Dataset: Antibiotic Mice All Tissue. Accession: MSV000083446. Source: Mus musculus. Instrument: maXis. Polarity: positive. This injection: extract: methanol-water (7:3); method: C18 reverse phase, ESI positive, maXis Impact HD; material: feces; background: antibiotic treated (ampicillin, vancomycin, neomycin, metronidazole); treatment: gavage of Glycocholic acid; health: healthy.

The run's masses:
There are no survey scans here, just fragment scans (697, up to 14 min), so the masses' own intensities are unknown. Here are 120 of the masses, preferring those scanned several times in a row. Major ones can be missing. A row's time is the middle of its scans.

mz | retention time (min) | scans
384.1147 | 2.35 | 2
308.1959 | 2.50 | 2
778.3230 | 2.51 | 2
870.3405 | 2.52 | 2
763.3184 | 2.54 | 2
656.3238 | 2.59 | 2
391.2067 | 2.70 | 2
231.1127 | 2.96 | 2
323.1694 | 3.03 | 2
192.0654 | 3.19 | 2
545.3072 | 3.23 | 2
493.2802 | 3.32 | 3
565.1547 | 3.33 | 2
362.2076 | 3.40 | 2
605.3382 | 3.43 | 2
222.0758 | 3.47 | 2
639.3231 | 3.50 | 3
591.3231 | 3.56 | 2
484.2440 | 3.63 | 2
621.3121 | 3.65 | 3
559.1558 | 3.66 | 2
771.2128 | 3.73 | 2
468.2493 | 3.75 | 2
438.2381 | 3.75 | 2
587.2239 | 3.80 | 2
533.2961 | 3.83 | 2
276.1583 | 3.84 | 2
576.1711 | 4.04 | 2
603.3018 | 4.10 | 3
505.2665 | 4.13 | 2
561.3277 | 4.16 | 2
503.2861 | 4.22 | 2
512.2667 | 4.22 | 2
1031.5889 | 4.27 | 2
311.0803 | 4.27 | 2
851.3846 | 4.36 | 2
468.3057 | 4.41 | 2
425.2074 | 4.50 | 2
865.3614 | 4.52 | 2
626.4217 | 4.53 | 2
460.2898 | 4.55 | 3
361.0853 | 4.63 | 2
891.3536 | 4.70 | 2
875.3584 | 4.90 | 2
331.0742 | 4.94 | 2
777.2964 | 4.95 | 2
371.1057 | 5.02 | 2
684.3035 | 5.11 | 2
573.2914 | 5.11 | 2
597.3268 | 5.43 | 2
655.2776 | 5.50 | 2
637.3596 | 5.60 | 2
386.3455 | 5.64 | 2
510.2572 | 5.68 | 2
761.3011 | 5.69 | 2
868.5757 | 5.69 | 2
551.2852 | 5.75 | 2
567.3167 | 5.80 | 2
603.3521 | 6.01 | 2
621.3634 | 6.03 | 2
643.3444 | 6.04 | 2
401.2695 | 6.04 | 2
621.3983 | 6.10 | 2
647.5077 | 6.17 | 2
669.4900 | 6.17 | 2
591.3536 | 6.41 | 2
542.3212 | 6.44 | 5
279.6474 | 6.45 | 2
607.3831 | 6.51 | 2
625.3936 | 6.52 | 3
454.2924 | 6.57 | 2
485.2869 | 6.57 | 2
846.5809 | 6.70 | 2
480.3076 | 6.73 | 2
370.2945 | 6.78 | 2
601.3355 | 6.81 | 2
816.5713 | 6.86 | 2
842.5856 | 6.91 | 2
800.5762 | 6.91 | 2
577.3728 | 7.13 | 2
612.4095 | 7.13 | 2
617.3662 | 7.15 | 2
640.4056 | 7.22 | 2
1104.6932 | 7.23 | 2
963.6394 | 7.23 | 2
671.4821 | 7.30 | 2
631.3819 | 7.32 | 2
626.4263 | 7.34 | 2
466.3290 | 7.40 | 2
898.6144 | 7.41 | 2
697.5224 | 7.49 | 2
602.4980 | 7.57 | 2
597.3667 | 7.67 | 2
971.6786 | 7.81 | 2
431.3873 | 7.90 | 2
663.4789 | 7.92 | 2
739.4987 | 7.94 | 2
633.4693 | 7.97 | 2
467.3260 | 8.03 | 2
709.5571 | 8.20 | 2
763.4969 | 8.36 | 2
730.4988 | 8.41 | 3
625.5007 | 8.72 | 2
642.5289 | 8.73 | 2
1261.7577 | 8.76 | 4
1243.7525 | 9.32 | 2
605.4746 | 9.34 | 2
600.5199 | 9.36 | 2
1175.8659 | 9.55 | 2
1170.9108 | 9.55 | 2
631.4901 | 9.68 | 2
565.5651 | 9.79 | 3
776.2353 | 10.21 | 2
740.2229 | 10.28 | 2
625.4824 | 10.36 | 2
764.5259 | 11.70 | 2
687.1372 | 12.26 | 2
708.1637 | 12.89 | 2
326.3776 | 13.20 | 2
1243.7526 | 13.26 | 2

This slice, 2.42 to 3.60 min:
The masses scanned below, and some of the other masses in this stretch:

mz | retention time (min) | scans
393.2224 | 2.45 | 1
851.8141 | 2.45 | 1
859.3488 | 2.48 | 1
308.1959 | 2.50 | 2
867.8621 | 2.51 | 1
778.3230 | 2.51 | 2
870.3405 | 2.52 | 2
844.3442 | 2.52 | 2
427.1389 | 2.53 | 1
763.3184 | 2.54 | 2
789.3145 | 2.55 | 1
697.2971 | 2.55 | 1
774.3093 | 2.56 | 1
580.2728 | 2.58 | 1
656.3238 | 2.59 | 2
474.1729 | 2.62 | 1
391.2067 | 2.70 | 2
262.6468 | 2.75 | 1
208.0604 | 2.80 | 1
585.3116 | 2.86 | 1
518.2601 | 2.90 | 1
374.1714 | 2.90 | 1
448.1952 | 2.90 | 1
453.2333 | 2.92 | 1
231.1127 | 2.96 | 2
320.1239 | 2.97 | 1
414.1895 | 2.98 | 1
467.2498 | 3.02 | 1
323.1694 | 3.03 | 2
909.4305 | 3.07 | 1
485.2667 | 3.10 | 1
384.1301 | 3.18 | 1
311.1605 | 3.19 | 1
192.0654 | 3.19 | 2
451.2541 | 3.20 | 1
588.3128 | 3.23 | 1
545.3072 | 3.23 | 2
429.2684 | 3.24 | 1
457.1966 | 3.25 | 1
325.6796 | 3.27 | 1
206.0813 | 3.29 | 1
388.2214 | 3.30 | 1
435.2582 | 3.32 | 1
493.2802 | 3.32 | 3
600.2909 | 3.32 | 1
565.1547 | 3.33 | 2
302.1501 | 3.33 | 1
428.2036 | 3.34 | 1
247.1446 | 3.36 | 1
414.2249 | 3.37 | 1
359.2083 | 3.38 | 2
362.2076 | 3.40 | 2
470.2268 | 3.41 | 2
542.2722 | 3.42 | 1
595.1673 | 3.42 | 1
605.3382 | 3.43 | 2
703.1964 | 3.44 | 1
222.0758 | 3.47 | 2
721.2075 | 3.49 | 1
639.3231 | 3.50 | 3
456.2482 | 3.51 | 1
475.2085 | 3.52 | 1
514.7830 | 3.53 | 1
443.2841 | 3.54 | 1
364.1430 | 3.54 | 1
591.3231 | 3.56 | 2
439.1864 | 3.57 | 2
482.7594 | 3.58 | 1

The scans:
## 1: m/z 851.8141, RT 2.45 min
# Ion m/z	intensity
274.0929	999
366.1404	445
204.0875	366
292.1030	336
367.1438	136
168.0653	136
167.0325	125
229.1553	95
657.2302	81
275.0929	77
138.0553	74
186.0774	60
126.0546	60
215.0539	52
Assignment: By mass alone: 168.0653 C8H10NO3+, 138.0553 C7H8NO2+.

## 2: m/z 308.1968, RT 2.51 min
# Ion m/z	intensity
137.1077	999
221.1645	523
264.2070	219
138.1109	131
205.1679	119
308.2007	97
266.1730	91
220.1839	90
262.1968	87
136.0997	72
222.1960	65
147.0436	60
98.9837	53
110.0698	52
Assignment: Mass differences fit CO2 to 264.2070. Ion C16H26N3O3+, likely [M+H]+ of C16H25N3O3; structure open. A better scan would help confirm this.

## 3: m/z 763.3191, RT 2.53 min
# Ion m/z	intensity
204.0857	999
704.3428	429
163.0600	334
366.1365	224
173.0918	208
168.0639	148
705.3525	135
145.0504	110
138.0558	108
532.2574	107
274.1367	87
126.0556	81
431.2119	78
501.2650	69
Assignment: By mass alone: 173.0918 C7H13N2O3+, 126.0556 C6H8NO2+.

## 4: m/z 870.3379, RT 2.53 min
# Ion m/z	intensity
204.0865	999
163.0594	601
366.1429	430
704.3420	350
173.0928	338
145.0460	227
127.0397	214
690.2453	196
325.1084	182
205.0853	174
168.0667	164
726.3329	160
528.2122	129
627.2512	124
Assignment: Tentative composition C40H56NO20+.

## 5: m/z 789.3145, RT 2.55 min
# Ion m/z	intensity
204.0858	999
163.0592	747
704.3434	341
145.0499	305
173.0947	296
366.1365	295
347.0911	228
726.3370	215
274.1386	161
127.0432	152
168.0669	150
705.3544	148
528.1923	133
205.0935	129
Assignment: Tentative composition C31H53N2O21+. A better scan would help confirm this.

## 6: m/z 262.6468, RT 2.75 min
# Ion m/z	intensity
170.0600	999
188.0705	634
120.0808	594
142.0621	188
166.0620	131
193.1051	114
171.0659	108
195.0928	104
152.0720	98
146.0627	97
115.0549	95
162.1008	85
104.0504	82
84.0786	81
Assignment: No confident match or formula.

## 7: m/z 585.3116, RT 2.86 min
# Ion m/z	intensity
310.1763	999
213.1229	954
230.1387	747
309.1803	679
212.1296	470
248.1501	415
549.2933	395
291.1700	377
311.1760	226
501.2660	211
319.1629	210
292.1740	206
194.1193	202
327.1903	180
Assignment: Ion C27H45N4O10+, likely [M+H]+ of C27H44N4O10; structure open.
Structure candidates for C27H44N4O10 [M+H]+, most likely first: CC(C)CC(NCC(=O)C(O)C(O)C(O)CO)C(=O)N1CCCC1C(=O)N1CCCC1C(=O)N1CCCC1C(=O)O (in silico) 0.11; CCC(C)C(NCC(=O)C(O)C(O)C(O)CO)C(=O)N1CCCC1C(=O)N1CCCC1C(=O)N1CCCC1C(=O)O (in silico) 0.03; something else 0.86

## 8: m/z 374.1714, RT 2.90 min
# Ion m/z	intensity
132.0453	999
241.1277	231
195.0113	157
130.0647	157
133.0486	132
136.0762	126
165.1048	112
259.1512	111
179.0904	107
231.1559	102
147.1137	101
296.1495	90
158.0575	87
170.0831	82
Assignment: By mass alone: 136.0762 C8H10NO+, 130.0647 C9H8N+.

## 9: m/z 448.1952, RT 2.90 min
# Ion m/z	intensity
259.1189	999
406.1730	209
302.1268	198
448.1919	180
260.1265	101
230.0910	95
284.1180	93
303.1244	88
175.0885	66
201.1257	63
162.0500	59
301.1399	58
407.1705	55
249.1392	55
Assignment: Assigned ions: 406.1730 C18H24N5O6+, 259.1189 C13H15N4O2+. Tentatively NC1=NC2NCC(CNc3ccc(C(=O)NC(CCC(=O)O)C(=O)O)cc3)NC2C(=O)N1 (C19H25N7O6, [M+H]+).
Structure candidates for C19H25N7O6 [M+H]+, most likely first: NC1=NC2NCC(CNc3ccc(C(=O)NC(CCC(=O)O)C(=O)O)cc3)NC2C(=O)N1 0.54; something else 0.46

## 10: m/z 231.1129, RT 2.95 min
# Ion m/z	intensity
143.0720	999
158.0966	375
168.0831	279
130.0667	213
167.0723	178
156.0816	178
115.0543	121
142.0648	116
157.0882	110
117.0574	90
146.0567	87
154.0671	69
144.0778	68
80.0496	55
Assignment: Mass differences fit C2H5NO2 to 156.0816. Likely Tetrahydroharman-3-carboxylic acid, CC1NC(C(=O)O)Cc2c1[nH]c1ccccc21 (C13H14N2O2, [M+H]+).
Structure candidates for C13H14N2O2 [M+H]+, most likely first: Tetrahydroharman-3-carboxylic acid, CC1NC(C(=O)O)Cc2c1[nH]c1ccccc21 0.70; CC1c2c([nH]c3ccccc23)CNC1C(=O)O 0.04; something else 0.26

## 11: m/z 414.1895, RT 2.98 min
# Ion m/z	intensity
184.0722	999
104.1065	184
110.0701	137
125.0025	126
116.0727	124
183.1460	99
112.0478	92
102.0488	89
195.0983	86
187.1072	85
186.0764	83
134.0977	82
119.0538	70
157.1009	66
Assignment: By mass alone: 157.1009 C12H13+, 104.1065 C5H14NO+.

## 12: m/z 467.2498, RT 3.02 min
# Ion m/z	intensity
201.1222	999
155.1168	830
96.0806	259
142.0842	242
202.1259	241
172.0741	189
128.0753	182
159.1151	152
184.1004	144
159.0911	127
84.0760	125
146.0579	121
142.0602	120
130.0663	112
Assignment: By mass alone: 159.0911 C10H11N2+, 142.0602 C5H8N3O2+, 96.0806 C6H10N+.

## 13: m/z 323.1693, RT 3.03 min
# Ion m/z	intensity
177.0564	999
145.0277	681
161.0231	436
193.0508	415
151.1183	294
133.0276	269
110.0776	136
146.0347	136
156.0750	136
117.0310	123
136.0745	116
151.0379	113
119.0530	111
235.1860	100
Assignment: Unknown.

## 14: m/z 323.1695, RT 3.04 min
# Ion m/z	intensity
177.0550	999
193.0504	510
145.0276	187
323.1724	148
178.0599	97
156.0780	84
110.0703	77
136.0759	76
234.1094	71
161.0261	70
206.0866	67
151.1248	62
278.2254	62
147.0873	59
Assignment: By mass alone: 136.0759 C8H10NO+, 110.0703 C5H8N3+.

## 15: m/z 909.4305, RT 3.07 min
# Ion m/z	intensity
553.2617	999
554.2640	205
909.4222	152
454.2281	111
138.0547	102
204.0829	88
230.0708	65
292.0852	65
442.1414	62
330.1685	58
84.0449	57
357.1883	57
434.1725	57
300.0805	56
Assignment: By mass alone: 138.0547 C7H8NO2+, 84.0449 C4H6NO+.

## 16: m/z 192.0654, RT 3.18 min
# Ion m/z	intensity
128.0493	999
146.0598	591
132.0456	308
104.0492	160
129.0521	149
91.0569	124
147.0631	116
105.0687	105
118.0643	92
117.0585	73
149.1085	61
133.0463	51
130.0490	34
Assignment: Mass differences fit CH2O2 to 146.0598, CH2O2 + H2O to 128.0493. Tentatively (2-oxo-2,3-dihydro-1H-indol-3-yl)acetic acid, O=C(O)CC1C(O)=Nc2ccccc21 (C10H9NO3, [M+H]+). The call may need more than this one scan.
Structure candidates for C10H9NO3 [M+H]+, most likely first: (2-oxo-2,3-dihydro-1H-indol-3-yl)acetic acid, O=C(O)CC1C(O)=Nc2ccccc21 0.52; something else 0.48

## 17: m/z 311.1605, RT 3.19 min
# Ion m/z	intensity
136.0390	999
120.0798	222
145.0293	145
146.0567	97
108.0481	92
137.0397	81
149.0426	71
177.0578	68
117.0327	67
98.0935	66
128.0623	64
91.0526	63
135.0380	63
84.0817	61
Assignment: By mass alone: 120.0798 C8H10N+.

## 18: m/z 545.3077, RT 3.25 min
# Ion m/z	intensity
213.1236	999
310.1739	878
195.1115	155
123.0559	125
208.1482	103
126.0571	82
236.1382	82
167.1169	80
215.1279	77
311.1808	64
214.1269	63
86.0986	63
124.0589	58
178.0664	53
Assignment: Peaks explained: 311.1808 C13H23N6O3+, 236.1382 C12H18N3O2+, 213.1236 C10H17N2O3+, 167.1169 C9H15N2O+, 123.0559 C6H7N2O+. Ion C27H41N6O6+, likely [M+H]+ of C27H40N6O6; structure open.

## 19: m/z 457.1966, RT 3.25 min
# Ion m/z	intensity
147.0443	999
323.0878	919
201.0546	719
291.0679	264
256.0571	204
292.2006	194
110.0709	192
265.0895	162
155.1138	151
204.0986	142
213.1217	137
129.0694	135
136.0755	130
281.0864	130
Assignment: Tentative composition C24H29N2O7+.

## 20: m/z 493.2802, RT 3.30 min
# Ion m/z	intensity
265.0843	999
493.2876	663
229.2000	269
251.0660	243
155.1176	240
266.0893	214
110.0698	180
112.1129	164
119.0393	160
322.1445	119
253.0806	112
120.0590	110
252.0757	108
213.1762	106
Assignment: By mass alone: 155.1176 C8H15N2O+.

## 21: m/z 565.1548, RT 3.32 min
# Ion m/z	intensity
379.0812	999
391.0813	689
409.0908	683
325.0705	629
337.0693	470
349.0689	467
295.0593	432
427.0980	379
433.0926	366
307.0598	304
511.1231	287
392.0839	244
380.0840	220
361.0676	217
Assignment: Mass differences fit 3 H2O to 511.1231. Ion formula C26H29O14+; adduct and structure open.

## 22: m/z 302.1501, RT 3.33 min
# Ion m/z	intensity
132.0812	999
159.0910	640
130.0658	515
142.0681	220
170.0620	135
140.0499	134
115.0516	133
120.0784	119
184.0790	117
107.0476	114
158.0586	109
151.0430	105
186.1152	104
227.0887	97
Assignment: By mass alone: 159.0910 C10H11N2+, 140.0499 C10H6N+, 132.0812 C9H10N+.

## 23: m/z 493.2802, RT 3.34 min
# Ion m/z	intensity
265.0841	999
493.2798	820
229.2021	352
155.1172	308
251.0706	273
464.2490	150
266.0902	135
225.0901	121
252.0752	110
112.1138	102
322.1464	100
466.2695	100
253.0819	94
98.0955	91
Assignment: Fragments: 466.2695 C27H36N3O4+, 251.0706 C16H11O3+, 229.2021 C11H25N4O+, 225.0901 C15H13O2+, 155.1172 C8H15N2O+, 98.0955 C6H12N+. Ion C28H37N4O4+, likely [M+H]+ of C28H36N4O4; structure open.
Structure candidates for C28H36N4O4 [M+H]+, most likely first: O=C1C2c3cc(ccc3OC2c2ccc(O)cc2)C2CC(O)=NCCCN1CCCCNCCCN2 0.27; O=C1CC2NCCCNCCCCN(CCCN1)C(=O)C=Cc1ccc(O)c(c1)Oc1ccc2cc1 0.15; O=C1CC2NCCCNCCCCN(CCCN1)C(=O)C1c3c(cccc32)OC1c1ccc(O)cc1 0.14; something else 0.44

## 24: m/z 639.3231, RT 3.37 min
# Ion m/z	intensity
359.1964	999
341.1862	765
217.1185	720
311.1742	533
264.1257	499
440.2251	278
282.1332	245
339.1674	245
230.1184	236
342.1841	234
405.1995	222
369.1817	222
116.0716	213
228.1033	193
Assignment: Ion C30H47N4O11+, likely [M+H]+ of C30H46N4O11; structure open.
Structure candidates for C30H46N4O11 [M+H]+, most likely first: CC(C)CC(NC(=O)C(Cc1ccccc1)NCC(=O)C(O)C(O)C(O)CO)C(=O)NC(C(=O)N1CCCC1C(=O)O)C(C)O (in silico) 0.12; something else 0.88

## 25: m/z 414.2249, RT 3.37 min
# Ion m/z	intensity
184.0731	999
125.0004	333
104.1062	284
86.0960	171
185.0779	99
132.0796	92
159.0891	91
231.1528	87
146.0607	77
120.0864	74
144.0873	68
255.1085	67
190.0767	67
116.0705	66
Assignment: Tentatively the lipid LPC 9:0;O (C17H36NO8P, [M+H]+).

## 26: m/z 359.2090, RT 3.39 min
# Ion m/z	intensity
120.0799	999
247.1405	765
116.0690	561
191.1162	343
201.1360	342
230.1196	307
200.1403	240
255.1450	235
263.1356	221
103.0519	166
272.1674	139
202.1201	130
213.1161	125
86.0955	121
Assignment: By mass alone: 120.0799 C8H10N+, 86.0955 C5H12N+.

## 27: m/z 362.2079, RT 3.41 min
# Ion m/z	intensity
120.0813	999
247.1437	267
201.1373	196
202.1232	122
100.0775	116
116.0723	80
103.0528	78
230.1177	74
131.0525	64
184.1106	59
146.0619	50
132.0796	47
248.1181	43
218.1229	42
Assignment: Fragment formulas: 247.1437 C14H19N2O2+, 230.1177 C14H16NO2+, 202.1232 C13H16NO+, 201.1373 C13H17N2+, 132.0796 C9H10N+, 120.0813 C8H10N+. Tentatively Val-Phe-Pro, CC(C)C(N)C(=O)NC(Cc1ccccc1)C(=O)N1CCCC1C(=O)O or a related isomer (C19H27N3O4, [M+H]+).
Structure candidates for C19H27N3O4 [M+H]+, most likely first: Val-Phe-Pro, CC(C)C(N)C(=O)NC(Cc1ccccc1)C(=O)N1CCCC1C(=O)O 0.07; Phe-Val-Pro, CC(C)C(NC(=O)C(N)Cc1ccccc1)C(=O)N1CCCC1C(=O)O 0.05; something else 0.88

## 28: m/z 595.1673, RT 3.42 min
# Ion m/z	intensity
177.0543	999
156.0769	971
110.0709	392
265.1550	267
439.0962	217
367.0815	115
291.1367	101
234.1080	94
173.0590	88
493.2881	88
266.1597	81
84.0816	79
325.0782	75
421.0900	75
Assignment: By mass alone: 110.0709 C5H8N3+.

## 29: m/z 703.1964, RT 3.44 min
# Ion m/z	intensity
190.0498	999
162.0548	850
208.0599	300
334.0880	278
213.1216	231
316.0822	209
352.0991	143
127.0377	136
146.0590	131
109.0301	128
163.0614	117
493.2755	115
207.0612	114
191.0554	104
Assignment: Ranked ion formulas (unconfirmed): C30H35ClF3N4O10+, score 1.00. The first would be C30H34ClF3N4O10 as [M+H]+. Under C30H35ClF3N4O10+: assigned product ions: 208.0599 C10H10NO4+, 162.0548 C9H8NO2+, 146.0590 C9H8NO+, 109.0301 C3H6FO3+.

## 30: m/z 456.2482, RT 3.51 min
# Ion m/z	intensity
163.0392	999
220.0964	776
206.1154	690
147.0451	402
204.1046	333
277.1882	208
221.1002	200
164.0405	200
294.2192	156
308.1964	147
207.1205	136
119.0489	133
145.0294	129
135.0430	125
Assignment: Ion C25H34N3O5+, likely [M+H]+ of C25H33N3O5; structure open.
Structure candidates for C25H33N3O5 [M+H]+, most likely first: O=C(C=Cc1ccc(O)c(O)c1)NCCCNCCCCNC(=O)CCc1ccc(O)cc1 (in silico) 0.14; O=C(C=Cc1ccc(O)c(O)c1)NCCCCNCCCNC(=O)CCc1ccc(O)cc1 (in silico) 0.06; something else 0.80

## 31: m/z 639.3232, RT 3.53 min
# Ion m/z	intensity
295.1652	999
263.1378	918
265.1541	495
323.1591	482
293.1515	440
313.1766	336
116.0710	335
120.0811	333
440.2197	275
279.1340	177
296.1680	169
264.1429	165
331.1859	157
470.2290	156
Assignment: Ion C30H47N4O11+, likely [M+H]+ of C30H46N4O11; structure open.
Structure candidates for C30H46N4O11 [M+H]+, most likely first: CC(C)CC(NC(=O)C(NCC(=O)C(O)C(O)C(O)CO)C(C)O)C(=O)NC(Cc1ccccc1)C(=O)N1CCCC1C(=O)O (in silico) 0.11; CCC(C)C(NC(=O)C(NCC(=O)C(O)C(O)C(O)CO)C(C)O)C(=O)NC(Cc1ccccc1)C(=O)N1CCCC1C(=O)O (in silico) 0.06; something else 0.83

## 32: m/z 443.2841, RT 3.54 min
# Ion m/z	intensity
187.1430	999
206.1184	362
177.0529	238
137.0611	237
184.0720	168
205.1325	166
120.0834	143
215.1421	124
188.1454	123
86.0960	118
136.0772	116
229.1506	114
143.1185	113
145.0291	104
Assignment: Tentative composition C21H39N4O6+. A better scan would help confirm this.

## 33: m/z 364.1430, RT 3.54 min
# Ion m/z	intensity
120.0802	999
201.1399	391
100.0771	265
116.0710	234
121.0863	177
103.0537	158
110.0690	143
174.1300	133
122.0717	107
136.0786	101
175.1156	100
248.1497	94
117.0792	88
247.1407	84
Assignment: By mass alone: 120.0802 C8H10N+, 116.0710 C5H10NO2+, 103.0537 C8H7+.

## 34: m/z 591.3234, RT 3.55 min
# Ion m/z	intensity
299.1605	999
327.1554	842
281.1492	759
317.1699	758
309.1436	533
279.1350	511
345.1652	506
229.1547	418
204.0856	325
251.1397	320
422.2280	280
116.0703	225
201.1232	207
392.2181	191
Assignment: Ion C26H47N4O11+, likely [M+H]+ of C26H46N4O11; structure open.

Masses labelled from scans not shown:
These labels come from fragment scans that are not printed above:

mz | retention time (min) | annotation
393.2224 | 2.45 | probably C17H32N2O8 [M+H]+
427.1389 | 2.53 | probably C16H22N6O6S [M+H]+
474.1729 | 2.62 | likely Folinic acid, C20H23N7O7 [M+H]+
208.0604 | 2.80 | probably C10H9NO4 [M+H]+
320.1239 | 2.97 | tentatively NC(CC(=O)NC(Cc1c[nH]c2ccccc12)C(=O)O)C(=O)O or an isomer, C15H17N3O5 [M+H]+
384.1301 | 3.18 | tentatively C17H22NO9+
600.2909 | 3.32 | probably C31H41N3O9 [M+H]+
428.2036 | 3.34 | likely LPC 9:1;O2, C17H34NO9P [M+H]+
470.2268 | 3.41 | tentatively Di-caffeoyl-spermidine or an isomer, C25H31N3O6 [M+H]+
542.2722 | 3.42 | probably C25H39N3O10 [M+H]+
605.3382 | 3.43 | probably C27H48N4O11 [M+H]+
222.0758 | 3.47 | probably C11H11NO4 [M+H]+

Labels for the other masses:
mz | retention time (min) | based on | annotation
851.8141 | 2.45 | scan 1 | unknown
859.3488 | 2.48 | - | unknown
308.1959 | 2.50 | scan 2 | probably C16H25N3O3 [M+H]+
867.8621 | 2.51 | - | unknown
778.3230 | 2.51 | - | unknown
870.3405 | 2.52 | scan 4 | tentatively C40H56NO20+
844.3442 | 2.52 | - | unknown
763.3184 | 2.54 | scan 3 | unknown
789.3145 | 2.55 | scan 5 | tentatively C31H53N2O21+
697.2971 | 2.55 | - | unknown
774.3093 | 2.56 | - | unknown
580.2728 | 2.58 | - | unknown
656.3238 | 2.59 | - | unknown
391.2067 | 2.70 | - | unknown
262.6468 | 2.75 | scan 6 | unknown
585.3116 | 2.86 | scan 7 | probably C27H44N4O10 [M+H]+
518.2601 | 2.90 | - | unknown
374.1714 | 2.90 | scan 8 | unknown
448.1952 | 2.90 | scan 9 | tentatively NC1=NC2NCC(CNc3ccc(C(=O)NC(CCC(=O)O)C(=O)O)cc3)NC2C(=O)N1, C19H25N7O6 [M+H]+
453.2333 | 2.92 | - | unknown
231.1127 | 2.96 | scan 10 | likely Tetrahydroharman-3-carboxylic acid, C13H14N2O2 [M+H]+
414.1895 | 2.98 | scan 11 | unknown
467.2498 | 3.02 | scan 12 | unknown
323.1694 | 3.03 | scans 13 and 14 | unknown
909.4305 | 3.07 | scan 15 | unknown
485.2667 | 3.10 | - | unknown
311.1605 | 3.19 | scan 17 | unknown
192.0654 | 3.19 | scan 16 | tentatively (2-oxo-2,3-dihydro-1H-indol-3-yl)acetic acid, C10H9NO3 [M+H]+
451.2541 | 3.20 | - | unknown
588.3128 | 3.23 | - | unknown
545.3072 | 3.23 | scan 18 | probably C27H40N6O6 [M+H]+
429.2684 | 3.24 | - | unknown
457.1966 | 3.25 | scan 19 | tentatively C24H29N2O7+
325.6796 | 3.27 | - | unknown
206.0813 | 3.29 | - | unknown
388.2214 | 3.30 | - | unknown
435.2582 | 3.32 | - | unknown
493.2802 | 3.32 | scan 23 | probably C28H36N4O4 [M+H]+
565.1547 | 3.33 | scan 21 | probably C26H29O14+
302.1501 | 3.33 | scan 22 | unknown
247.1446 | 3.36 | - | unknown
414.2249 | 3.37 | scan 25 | tentatively LPC 9:0;O, C17H36NO8P [M+H]+
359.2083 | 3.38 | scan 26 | unknown
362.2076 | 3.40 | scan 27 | tentatively Val-Phe-Pro or an isomer, C19H27N3O4 [M+H]+
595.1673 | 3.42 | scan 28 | unknown
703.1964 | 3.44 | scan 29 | unknown
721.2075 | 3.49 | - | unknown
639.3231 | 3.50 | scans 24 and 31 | probably C30H46N4O11 [M+H]+
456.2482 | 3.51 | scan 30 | probably C25H33N3O5 [M+H]+
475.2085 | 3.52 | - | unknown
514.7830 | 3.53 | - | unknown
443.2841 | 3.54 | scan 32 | tentatively C21H39N4O6+
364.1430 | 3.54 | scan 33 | unknown
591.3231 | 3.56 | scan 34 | probably C26H46N4O11 [M+H]+
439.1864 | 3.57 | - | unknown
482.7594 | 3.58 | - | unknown